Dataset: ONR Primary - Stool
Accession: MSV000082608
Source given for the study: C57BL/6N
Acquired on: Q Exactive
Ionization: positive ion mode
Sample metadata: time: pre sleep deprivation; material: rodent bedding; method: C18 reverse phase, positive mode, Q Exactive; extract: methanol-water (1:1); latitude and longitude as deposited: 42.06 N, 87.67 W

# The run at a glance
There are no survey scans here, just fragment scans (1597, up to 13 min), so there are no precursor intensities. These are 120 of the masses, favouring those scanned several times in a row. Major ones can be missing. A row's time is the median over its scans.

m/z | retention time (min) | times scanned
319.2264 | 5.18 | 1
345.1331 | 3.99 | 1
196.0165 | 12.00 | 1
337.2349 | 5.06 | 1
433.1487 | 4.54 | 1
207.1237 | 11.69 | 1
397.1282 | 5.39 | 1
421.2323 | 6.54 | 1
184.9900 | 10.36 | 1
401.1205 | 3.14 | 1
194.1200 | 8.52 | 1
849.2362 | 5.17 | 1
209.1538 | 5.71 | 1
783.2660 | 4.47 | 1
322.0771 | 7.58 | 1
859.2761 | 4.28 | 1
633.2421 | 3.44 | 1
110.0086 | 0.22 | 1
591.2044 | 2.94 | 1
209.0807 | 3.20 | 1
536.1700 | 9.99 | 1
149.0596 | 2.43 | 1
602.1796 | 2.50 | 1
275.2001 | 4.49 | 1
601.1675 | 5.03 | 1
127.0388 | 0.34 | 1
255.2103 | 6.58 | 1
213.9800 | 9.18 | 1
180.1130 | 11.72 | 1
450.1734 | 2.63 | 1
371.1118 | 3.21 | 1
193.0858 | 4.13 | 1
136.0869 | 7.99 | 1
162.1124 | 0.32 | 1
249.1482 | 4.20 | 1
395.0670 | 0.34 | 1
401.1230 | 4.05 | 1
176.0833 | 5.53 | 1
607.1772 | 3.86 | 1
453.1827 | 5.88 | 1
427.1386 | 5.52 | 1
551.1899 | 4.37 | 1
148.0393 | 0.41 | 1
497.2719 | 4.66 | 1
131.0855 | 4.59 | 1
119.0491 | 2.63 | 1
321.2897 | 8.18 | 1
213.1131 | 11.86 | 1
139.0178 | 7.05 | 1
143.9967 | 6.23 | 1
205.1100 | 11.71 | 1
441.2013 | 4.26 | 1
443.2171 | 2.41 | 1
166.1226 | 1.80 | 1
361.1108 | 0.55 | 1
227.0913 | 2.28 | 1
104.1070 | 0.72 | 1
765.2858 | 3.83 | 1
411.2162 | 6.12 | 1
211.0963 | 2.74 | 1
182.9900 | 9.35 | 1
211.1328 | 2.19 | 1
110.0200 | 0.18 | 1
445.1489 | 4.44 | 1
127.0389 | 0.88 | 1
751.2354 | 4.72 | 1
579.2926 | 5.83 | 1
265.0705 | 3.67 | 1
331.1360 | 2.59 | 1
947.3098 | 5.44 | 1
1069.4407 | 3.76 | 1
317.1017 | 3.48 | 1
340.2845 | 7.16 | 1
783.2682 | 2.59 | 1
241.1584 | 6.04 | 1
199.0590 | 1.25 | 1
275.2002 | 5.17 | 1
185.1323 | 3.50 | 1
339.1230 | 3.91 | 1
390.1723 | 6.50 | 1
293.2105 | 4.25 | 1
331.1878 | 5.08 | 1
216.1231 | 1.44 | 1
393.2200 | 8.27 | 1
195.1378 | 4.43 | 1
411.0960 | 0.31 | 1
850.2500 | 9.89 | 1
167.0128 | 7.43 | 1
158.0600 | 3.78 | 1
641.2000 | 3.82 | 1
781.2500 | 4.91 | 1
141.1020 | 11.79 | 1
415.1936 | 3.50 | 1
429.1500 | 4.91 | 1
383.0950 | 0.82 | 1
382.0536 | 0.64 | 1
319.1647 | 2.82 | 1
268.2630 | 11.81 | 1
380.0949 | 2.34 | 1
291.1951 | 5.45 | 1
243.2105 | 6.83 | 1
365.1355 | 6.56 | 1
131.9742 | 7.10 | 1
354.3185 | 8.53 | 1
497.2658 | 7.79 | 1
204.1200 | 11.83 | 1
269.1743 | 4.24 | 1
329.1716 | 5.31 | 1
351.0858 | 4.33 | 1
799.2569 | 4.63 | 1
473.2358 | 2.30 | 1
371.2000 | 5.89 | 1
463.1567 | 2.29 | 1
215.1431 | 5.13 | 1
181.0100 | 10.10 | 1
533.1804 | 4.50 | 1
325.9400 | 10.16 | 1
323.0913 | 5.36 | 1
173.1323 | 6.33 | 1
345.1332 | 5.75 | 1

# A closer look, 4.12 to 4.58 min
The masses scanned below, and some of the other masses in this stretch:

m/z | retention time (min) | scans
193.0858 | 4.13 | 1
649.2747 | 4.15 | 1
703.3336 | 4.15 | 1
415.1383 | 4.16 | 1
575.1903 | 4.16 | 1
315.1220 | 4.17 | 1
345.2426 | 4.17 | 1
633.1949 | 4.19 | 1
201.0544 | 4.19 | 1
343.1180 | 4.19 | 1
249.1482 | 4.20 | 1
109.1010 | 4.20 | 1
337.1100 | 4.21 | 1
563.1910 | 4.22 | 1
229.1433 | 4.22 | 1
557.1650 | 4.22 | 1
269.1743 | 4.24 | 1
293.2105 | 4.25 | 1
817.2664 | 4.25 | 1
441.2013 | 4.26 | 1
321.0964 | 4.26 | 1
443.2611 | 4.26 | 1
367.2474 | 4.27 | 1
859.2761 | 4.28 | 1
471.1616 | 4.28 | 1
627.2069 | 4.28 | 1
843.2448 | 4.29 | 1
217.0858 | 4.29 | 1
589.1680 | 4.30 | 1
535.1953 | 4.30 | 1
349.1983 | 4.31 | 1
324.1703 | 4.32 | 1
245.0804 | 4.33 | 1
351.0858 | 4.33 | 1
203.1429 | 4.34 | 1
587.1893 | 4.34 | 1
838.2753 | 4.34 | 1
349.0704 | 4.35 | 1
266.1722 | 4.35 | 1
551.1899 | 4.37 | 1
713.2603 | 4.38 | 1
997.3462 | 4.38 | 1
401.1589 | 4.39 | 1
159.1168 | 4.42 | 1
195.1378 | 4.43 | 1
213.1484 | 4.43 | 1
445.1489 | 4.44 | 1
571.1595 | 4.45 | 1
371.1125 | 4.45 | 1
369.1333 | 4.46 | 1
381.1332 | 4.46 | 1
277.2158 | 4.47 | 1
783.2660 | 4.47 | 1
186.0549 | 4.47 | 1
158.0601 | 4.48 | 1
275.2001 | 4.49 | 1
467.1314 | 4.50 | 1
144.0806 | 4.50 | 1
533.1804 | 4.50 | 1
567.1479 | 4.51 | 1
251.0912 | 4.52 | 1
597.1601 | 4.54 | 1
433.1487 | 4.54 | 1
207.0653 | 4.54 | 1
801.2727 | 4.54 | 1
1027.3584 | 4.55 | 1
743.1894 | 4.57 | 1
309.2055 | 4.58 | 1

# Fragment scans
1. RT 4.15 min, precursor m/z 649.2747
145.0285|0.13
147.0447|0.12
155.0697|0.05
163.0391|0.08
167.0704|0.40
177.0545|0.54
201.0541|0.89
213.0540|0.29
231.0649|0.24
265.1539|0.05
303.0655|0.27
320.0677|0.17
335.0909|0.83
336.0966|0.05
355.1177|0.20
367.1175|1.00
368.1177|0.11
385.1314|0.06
Likely formula C35H40N2O10 ([M+H]+, ion C35H41N2O10+).
Chance of each structure for C35H40N2O10 [M+H]+: COc1cc(C=CC(=O)NCCCCNC(=O)C=Cc2cc(OC)c3c(c2)C(CO)C(c2cc(OC)c(O)c(OC)c2)O3)ccc1O (in silico), p=10%; something else, p=90%
Annotated peaks: 145.0285: C9H5O2+; 147.0447: C9H7O2+; 155.0697: C8H11O3+; 163.0391: C9H7O3+; 167.0704: C9H11O3+; 177.0545: C10H9O3+; 201.0541: C12H9O3+; 213.0540: C13H9O3+; 231.0649: C13H11O4+; 265.1539: C14H21N2O3+; 303.0655: C19H11O4+; 320.0677: C19H12O5+•; 335.0909: C20H15O5+; 355.1177: C20H19O6+; 367.1175: C21H19O6+

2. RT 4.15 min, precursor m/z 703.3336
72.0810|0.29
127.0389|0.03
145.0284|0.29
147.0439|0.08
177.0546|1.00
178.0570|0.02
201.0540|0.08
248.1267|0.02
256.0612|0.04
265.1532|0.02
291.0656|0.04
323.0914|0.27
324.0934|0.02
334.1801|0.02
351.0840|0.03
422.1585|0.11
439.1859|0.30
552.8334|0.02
Likely formula C38H46N4O9 ([M+H]+, ion C38H47N4O9+).
Annotated peaks: 72.0810: C4H10N+; 145.0284: C9H5O2+; 147.0439: C9H7O2+; 177.0546: C10H9O3+; 201.0540: C12H9O3+; 439.1859: C24H27N2O6+

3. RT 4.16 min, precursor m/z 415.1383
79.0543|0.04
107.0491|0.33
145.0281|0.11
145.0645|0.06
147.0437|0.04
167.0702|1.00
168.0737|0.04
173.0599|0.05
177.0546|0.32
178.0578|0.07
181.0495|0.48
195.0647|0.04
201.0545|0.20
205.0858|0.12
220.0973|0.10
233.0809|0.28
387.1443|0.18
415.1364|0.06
Composition C22H23O8+; not identified further.
Chance of each structure: COc1cc(C=C(C=O)C(C=O)=Cc2cc(OC)c(O)c(OC)c2)cc(OC)c1O as [M+H]+, p=19%; C=C(C(=O)c1cc(OC)c(O)c(OC)c1)C(CO)C(=O)c1cc(OC)c(O)c(OC)c1 as [M+H-H2O]+, p=7%; COc1cc(C2OC(=O)C3C(c4cc(OC)c(O)c(OC)c4)OCC23)cc(OC)c1O as [M+H-H2O]+ (in silico), p=4%; something else, p=70%
Annotated peaks: 79.0543: C6H7+; 107.0491: C7H7O+; 145.0281: C9H5O2+; 145.0645: C10H9O+; 167.0702: C9H11O3+; 173.0599: C11H9O2+; 177.0546: C10H9O3+; 181.0495: C9H9O4+; 195.0647: C10H11O4+; 201.0545: C12H9O3+; 205.0858: C12H13O3+; 233.0809: C13H13O4+; 387.1443: C21H23O7+ loss of CO; 415.1364: C22H23O8+ (precursor)

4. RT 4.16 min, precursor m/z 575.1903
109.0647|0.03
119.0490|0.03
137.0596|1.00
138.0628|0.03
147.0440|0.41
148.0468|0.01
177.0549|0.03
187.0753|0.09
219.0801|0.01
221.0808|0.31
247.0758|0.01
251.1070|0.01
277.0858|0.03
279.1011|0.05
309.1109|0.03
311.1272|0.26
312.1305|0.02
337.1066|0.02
Candidate ion formulas, none certain: C32H31O10+, score 0.76. Under C32H31O10+: fragments: 311.1272 C19H19O4+, 279.1011 C18H15O3+, 221.0808 C12H13O4+, 187.0753 C12H11O2+, 147.0440 C9H7O2+, 137.0596 C8H9O2+. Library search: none.

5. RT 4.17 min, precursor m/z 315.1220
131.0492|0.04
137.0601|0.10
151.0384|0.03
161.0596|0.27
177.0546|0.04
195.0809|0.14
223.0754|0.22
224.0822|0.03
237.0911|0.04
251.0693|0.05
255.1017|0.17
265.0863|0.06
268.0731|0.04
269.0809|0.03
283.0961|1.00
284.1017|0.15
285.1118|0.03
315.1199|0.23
Composition C18H19O5+; not identified further. A better scan would help confirm this.
Annotated peaks: 137.0601: C8H9O2+; 161.0596: C10H9O2+; 177.0546: C10H9O3+; 195.0809: C14H11O+; 223.0754: C15H11O2+ loss of C3H8O3; 237.0911: C16H13O2+ loss of C2H6O3; 251.0693: C16H11O3+; 255.1017: C16H15O3+ loss of C2H4O2; 265.0863: C17H13O3+; 283.0961: C17H15O4+ loss of CH4O; 315.1199: C18H19O5+ (precursor)

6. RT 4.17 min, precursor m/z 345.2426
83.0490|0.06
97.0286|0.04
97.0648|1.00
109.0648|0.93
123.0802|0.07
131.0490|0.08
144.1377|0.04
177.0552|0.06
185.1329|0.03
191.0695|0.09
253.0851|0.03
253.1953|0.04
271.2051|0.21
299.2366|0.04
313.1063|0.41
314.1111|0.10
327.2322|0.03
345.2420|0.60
Likely formula C22H32O3 ([M+H]+, ion C22H33O3+). Class: Steroids and steroid derivatives.
Chance of each structure for C22H32O3 [M+H]+: 3-oxo-23,24-bisnor-4-cholenoate, CC(C(=O)O)C1CCC2C3CCC4=CC(=O)CCC4(C)C3CCC12C, p=28%; Testosterone propionate, CCC(=O)OC1CCC2C3CC=C4CC(=O)CCC4(C)C3CCC12C, p=10%; CC(O)(C=O)C1CCC2C3CCC4=CC(=O)CCC4(C)C3CCC21C, p=5%; something else, p=57%
Annotated peaks: 83.0490: C5H7O+; 97.0648: C6H9O+; 109.0648: C7H9O+; 123.0802: C8H11O+; 131.0490: C9H7O+; 177.0552: C10H9O3+; 191.0695: C11H11O3+; 271.2051: C19H27O+ loss of C3H6O2; 299.2366: C21H31O+ loss of CH2O2; 345.2420: C22H33O3+ (precursor)

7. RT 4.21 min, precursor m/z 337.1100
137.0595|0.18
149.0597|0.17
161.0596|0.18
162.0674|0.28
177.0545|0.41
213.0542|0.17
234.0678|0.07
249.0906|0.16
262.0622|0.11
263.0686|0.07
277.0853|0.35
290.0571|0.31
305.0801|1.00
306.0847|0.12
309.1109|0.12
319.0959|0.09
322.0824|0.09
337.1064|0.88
Reads as calcium adduct ion (CaC17H19N3O2+).

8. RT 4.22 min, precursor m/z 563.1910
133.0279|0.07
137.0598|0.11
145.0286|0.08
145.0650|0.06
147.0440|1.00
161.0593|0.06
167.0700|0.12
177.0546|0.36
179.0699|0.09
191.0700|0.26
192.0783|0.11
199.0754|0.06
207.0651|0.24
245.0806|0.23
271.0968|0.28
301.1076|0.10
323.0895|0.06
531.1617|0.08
Composition C31H31O10+; not identified further. A better scan would help confirm this.
Chance of each structure for C31H30O10 [M+H]+: COC(=O)C=Cc1cc(OC)c2c(c1)C(COC(=O)C=Cc1ccc(O)cc1)C(c1cc(OC)c(O)c(OC)c1)O2 (in silico), p=6%; COc1cc(C=C(C=O)C(=Cc2cc(OC)c(O)c(OC)c2)COC(=O)C=Cc2ccc(O)cc2)cc(OC)c1O (in silico), p=5%; something else, p=89%
Annotated peaks: 133.0279: C8H5O2+; 137.0598: C8H9O2+; 145.0286: C9H5O2+; 145.0650: C10H9O+; 147.0440: C9H7O2+; 161.0593: C10H9O2+; 167.0700: C9H11O3+; 177.0546: C10H9O3+; 179.0699: C10H11O3+; 191.0700: C11H11O3+; 192.0783: C11H12O3+•; 199.0754: C13H11O2+; 207.0651: C11H11O4+; 245.0806: C14H13O4+; 271.0968: C16H15O4+; 301.1076: C17H17O5+

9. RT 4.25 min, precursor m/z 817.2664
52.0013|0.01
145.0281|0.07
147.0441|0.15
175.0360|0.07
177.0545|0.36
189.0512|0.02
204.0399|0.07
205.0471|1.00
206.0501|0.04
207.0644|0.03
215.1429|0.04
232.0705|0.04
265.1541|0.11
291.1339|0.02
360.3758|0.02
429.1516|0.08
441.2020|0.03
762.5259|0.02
Ion formula probably C41H46NaO16+.
Annotated peaks: 145.0281: C9H5O2+; 147.0441: C9H7O2+; 175.0360: C8H8NaO3+; 177.0545: C10H9O3+; 205.0471: C9H10NaO4+; 215.1429: C15H19O+; 429.1516: C21H26NaO8+

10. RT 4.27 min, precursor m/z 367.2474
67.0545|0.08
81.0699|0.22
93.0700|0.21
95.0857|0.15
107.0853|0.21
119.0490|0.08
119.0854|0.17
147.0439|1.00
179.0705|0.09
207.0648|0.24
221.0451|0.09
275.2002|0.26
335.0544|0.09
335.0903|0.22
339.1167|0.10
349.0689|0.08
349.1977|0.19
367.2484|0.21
Ion formula probably C21H35O5+. This ion alone may not settle the call.
Annotated peaks: 67.0545: C5H7+; 81.0699: C6H9+; 93.0700: C7H9+; 95.0857: C7H11+; 107.0853: C8H11+; 119.0490: C8H7O+; 119.0854: C9H11+; 147.0439: C9H7O2+; 179.0705: C10H11O3+; 275.2002: C18H27O2+ loss of C3H8O3; 367.2484: C21H35O5+ (precursor)

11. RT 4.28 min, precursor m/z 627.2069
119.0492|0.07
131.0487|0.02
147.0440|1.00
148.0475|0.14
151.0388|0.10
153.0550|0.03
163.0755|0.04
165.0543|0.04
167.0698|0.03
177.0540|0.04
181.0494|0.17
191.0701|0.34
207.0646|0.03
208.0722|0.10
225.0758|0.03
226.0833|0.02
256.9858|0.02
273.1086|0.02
Composition C32H35O13+; not identified further. A better scan would help confirm this.
Annotated peaks: 119.0492: C8H7O+; 147.0440: C9H7O2+; 151.0388: C8H7O3+; 177.0540: C10H9O3+; 181.0494: C9H9O4+; 191.0701: C11H11O3+; 208.0722: C11H12O4+•

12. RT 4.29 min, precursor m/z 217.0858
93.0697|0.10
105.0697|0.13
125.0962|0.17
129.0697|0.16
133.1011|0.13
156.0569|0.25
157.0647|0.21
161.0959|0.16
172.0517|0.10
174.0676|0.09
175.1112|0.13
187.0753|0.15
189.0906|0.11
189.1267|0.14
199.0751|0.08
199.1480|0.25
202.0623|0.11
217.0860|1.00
Composition C13H13O3+; not identified further.
Annotated peaks: 93.0697: C7H9+; 105.0697: C8H9+; 129.0697: C10H9+ loss of C3H4O3; 133.1011: C10H13+ loss of C3O3; 156.0569: C11H8O+•; 157.0647: C11H9O+ loss of C2H4O2; 161.0959: C11H13O+ loss of C2O2; 172.0517: C11H8O2+•; 174.0676: C11H10O2+•; 187.0753: C12H11O2+ loss of CH2O; 189.0906: C12H13O2+ loss of CO; 199.0751: C13H11O2+ loss of H2O; 202.0623: C12H10O3+•; 217.0860: C13H13O3+ (precursor)

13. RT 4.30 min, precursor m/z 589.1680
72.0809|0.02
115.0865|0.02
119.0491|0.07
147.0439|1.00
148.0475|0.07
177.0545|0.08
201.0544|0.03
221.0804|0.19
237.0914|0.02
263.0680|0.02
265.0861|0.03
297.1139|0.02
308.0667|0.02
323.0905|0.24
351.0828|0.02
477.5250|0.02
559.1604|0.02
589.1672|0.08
Ion formula probably C32H29O11+.
Annotated peaks: 119.0491: C8H7O+; 147.0439: C9H7O2+; 177.0545: C10H9O3+; 221.0804: C12H13O4+; 323.0905: C19H15O5+; 589.1672: C32H29O11+ (precursor)

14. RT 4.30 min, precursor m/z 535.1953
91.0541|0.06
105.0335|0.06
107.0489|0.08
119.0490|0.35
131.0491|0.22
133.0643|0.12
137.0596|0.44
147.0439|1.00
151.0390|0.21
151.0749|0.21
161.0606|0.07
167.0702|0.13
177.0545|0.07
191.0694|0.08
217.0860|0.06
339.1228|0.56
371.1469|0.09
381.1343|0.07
Ion formula probably C30H31O9+.
Annotated peaks: 91.0541: C7H7+; 105.0335: C7H5O+; 107.0489: C7H7O+; 119.0490: C8H7O+; 131.0491: C9H7O+; 133.0643: C9H9O+; 137.0596: C8H9O2+; 147.0439: C9H7O2+; 151.0390: C8H7O3+; 151.0749: C9H11O2+; 161.0606: C10H9O2+; 167.0702: C9H11O3+; 177.0545: C10H9O3+; 191.0694: C11H11O3+; 217.0860: C13H13O3+; 339.1228: C20H19O5+; 381.1343: C22H21O6+

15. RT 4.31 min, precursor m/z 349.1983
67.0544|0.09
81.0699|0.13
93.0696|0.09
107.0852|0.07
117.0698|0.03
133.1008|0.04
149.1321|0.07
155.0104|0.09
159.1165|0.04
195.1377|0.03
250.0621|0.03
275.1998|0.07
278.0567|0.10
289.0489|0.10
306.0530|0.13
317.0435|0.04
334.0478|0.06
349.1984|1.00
Ion formula probably C18H30NaO5+.
Annotated peaks: 67.0544: C5H7+; 81.0699: C6H9+; 93.0696: C7H9+; 107.0852: C8H11+; 117.0698: C9H9+; 133.1008: C10H13+; 149.1321: C11H17+; 159.1165: C12H15+; 195.1377: C12H19O2+; 275.1998: C18H27O2+; 349.1984: C18H30NaO5+ (precursor)

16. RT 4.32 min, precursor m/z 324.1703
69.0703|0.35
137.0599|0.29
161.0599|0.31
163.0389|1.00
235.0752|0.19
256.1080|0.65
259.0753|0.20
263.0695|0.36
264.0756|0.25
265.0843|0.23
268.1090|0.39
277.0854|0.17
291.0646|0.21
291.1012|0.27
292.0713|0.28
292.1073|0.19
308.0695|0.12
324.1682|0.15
Composition C19H22N3O2+; not identified further. A better scan would help confirm this.

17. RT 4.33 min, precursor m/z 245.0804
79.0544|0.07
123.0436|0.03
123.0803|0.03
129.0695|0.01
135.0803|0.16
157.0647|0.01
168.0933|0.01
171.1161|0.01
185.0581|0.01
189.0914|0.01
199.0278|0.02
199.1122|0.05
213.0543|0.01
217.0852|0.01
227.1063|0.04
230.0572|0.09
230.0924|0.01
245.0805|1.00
Likely formula C14H12O4 ([M+H]+, ion C14H13O4+).

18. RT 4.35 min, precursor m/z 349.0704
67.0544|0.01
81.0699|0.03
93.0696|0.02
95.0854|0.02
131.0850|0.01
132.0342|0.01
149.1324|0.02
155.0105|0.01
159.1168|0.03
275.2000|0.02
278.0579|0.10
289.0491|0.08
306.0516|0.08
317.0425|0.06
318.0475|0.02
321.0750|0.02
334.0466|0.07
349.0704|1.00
Ion formula probably C20H13O6+.
Annotated peaks: 278.0579: C17H10O4+•; 306.0516: C18H10O5+•; 321.0750: C19H13O5+ loss of CO; 334.0466: C19H10O6+•; 349.0704: C20H13O6+ (precursor)

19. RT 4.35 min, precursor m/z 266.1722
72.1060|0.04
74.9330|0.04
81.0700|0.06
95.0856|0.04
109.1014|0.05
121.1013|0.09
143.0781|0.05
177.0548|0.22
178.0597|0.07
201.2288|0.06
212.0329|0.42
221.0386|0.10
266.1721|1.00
Ion formula probably C13H25NNaO3+. This ion alone may not settle the call.

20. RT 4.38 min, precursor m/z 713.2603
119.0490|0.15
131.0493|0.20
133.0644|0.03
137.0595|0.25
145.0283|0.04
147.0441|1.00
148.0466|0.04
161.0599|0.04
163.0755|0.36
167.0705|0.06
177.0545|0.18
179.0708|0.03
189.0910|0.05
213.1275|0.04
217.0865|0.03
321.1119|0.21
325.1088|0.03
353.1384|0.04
Small ions: 167.0705 C9H11O3+. Candidate ion formulas, none certain: C40H41O12+, score 0.25. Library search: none.

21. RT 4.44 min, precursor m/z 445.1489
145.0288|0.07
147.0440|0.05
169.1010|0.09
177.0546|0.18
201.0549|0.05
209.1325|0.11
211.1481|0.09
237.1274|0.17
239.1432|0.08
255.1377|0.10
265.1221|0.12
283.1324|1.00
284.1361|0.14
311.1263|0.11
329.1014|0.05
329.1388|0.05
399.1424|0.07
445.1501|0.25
Likely formula C23H24O9 ([M+H]+, ion C23H25O9+).
Annotated peaks: 145.0288: C9H5O2+; 147.0440: C9H7O2+; 169.1010: C13H13+; 177.0546: C10H9O3+; 201.0549: C12H9O3+; 209.1325: C16H17+; 211.1481: C16H19+; 237.1274: C17H17O+; 239.1432: C17H19O+; 255.1377: C17H19O2+; 265.1221: C18H17O2+; 283.1324: C18H19O3+; 329.1014: C18H17O6+; 329.1388: C19H21O5+; 399.1424: C22H23O7+ loss of CH2O2; 445.1501: C23H25O9+ (precursor)

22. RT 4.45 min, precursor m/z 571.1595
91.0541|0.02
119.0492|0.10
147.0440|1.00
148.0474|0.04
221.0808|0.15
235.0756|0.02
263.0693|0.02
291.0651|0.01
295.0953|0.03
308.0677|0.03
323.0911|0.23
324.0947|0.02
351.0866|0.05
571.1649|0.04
Ion formula probably C32H27O10+.
Annotated peaks: 119.0492: C8H7O+; 147.0440: C9H7O2+; 221.0808: C12H13O4+; 323.0911: C19H15O5+; 351.0866: C20H15O6+; 571.1649: C32H27O10+ (precursor)

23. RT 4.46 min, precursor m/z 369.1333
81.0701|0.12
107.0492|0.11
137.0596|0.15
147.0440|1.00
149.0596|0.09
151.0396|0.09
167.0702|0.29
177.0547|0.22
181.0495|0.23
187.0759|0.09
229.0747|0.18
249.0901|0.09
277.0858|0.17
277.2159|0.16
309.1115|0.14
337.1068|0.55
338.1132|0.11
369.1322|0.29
Ion formula probably C21H21O6+.
Annotated peaks: 81.0701: C6H9+; 107.0492: C7H7O+; 137.0596: C8H9O2+; 147.0440: C9H7O2+; 149.0596: C9H9O2+; 151.0396: C8H7O3+; 167.0702: C9H11O3+; 177.0547: C10H9O3+; 181.0495: C9H9O4+; 187.0759: C12H11O2+; 249.0901: C17H13O2+; 277.0858: C18H13O3+ loss of C3H8O3; 309.1115: C19H17O4+ loss of C2H4O2; 337.1068: C20H17O5+ loss of CH4O; 369.1322: C21H21O6+ (precursor)

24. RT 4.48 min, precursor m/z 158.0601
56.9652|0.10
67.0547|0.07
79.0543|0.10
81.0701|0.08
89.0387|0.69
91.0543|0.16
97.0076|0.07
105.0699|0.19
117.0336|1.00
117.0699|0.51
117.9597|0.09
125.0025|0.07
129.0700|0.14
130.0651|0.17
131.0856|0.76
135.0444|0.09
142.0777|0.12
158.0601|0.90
Ion formula probably C10H8NO+.
Annotated peaks: 89.0387: C7H5+ loss of C3H3NO; 91.0543: C7H7+ loss of C3HNO; 117.0336: C8H5O+ loss of C2H3N; 130.0651: C9H8N+ loss of CO; 158.0601: C10H8NO+ (precursor)

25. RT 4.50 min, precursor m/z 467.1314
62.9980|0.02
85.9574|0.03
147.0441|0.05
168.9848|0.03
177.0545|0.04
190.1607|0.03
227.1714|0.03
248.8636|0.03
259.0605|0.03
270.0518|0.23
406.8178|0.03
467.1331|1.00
Comes out with scan 21, and the two masses fit one molecule, C23H24O9, as [M+H]+ there and [M+Na]+ here. So this ion is probably C23H24NaO9+.
Annotated peaks: 147.0441: C9H7O2+; 177.0545: C10H9O3+; 259.0605: C14H11O5+; 270.0518: C15H10O5+•; 467.1331: C23H24NaO9+ (precursor)

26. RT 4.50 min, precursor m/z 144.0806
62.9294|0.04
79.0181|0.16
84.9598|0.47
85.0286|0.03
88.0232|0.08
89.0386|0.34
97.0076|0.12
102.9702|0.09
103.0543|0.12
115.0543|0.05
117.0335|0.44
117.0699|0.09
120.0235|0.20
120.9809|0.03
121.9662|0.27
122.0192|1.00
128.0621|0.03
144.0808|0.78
Ion formula probably C10H10N+. Much of the strong signal is not assigned to this ion.

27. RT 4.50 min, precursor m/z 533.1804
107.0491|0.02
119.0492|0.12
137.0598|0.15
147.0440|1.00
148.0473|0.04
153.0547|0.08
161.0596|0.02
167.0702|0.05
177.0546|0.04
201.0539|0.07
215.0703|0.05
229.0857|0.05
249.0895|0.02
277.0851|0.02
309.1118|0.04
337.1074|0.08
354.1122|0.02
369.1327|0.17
Likely formula C30H28O9 ([M+H]+, ion C30H29O9+).
Annotated peaks: 119.0492: C8H7O+; 137.0598: C8H9O2+; 147.0440: C9H7O2+; 153.0547: C8H9O3+; 167.0702: C9H11O3+; 201.0539: C12H9O3+; 215.0703: C13H11O3+; 229.0857: C14H13O3+; 309.1118: C19H17O4+; 337.1074: C20H17O5+; 369.1327: C21H21O6+

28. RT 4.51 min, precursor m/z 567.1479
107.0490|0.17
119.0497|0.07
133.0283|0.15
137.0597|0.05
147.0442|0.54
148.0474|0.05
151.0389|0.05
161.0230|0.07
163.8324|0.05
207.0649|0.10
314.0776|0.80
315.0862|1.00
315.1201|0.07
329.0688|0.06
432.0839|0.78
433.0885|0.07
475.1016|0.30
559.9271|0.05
Small ions: 107.0490 C7H7O+. Candidate ion formulas, none certain: C27H28NaO12+, score 0.16. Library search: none.

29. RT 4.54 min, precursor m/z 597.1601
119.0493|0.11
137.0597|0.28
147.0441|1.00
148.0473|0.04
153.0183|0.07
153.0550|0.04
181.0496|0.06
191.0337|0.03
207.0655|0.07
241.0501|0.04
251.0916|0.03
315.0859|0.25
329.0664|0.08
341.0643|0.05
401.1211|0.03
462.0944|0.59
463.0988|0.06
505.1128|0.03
Likely formula C30H28O13 ([M+H]+, ion C30H29O13+).
Annotated peaks: 119.0493: C8H7O+; 137.0597: C8H9O2+; 147.0441: C9H7O2+; 153.0183: C7H5O4+; 153.0550: C8H9O3+; 181.0496: C9H9O4+; 207.0655: C11H11O4+; 241.0501: C14H9O4+; 315.0859: C17H15O6+; 329.0664: C17H13O7+; 341.0643: C18H13O7+; 462.0944: C25H18O9+•

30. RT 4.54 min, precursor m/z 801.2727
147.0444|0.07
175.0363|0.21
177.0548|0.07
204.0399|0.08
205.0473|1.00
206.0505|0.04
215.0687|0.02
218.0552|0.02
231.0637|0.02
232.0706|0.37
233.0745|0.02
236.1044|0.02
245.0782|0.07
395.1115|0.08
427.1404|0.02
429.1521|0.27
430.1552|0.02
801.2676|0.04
Ion formula probably C41H46NaO15+.
Annotated peaks: 147.0444: C9H7O2+; 175.0363: C8H8NaO3+; 177.0548: C10H9O3+; 205.0473: C9H10NaO4+; 232.0706: C11H13NaO4+•; 245.0782: C12H14NaO4+; 429.1521: C21H26NaO8+; 801.2676: C41H46NaO15+ (precursor)

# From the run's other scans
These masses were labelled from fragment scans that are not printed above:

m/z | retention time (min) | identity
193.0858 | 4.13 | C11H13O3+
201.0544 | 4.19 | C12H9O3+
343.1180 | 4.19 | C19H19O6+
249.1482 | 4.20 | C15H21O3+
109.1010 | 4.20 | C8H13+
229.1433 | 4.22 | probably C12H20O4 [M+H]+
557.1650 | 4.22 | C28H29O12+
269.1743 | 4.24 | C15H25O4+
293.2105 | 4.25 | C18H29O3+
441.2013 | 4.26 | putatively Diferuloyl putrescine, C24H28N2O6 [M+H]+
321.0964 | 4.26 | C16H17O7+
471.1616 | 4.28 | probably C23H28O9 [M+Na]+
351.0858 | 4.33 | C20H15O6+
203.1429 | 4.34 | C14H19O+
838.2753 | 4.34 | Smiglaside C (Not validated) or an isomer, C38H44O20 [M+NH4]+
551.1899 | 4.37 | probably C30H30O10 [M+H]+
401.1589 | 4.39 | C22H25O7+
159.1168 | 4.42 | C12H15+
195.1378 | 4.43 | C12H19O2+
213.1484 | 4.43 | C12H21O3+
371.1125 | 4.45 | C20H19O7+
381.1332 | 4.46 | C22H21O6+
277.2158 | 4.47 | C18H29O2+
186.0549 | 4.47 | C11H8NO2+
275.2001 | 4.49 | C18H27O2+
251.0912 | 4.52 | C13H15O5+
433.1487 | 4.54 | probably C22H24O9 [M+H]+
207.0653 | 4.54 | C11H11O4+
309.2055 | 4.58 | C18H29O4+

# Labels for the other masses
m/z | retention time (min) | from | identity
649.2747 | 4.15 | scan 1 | probably C35H40N2O10 [M+H]+
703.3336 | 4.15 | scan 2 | probably C38H46N4O9 [M+H]+
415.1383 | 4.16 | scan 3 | C22H23O8+
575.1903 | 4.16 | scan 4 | unlabelled
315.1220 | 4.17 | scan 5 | probably C18H19O5+
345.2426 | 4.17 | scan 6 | probably C22H32O3 [M+H]+
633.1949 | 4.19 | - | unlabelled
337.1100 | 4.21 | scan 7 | probably a calcium adduct ion
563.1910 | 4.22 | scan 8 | probably C31H31O10+
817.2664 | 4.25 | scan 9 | tentatively C41H46NaO16+
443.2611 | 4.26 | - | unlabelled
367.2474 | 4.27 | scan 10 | tentatively C21H35O5+
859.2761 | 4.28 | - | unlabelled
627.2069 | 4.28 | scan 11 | probably C32H35O13+
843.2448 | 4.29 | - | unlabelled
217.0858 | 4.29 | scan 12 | C13H13O3+
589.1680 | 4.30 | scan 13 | tentatively C32H29O11+
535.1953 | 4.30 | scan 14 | tentatively C30H31O9+
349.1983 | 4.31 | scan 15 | tentatively C18H30NaO5+
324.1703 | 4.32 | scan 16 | probably C19H22N3O2+
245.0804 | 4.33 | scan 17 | probably C14H12O4 [M+H]+
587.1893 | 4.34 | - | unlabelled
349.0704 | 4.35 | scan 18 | tentatively C20H13O6+
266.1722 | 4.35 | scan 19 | tentatively C13H25NNaO3+
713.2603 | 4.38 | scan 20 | unlabelled
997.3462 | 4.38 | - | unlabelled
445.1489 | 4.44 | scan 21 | probably C23H24O9 [M+H]+
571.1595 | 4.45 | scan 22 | tentatively C32H27O10+
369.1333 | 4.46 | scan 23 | tentatively C21H21O6+
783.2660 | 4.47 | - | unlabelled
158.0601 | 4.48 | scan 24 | tentatively C10H8NO+
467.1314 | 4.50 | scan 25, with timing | probably [M+Na]+ of the molecule that gives 445.1489 (C23H24O9)
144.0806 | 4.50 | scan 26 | tentatively C10H10N+ (the spectrum may be mixed)
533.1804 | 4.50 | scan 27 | probably C30H28O9 [M+H]+
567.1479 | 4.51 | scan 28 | unlabelled
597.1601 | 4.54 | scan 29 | probably C30H28O13 [M+H]+
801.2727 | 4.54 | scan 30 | tentatively C41H46NaO15+
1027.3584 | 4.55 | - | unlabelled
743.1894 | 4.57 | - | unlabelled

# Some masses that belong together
- At 4.44 min, 2 masses probably come from one molecule, C23H24O9: 445.1489 [M+H]+ and 467.1314 [M+Na]+.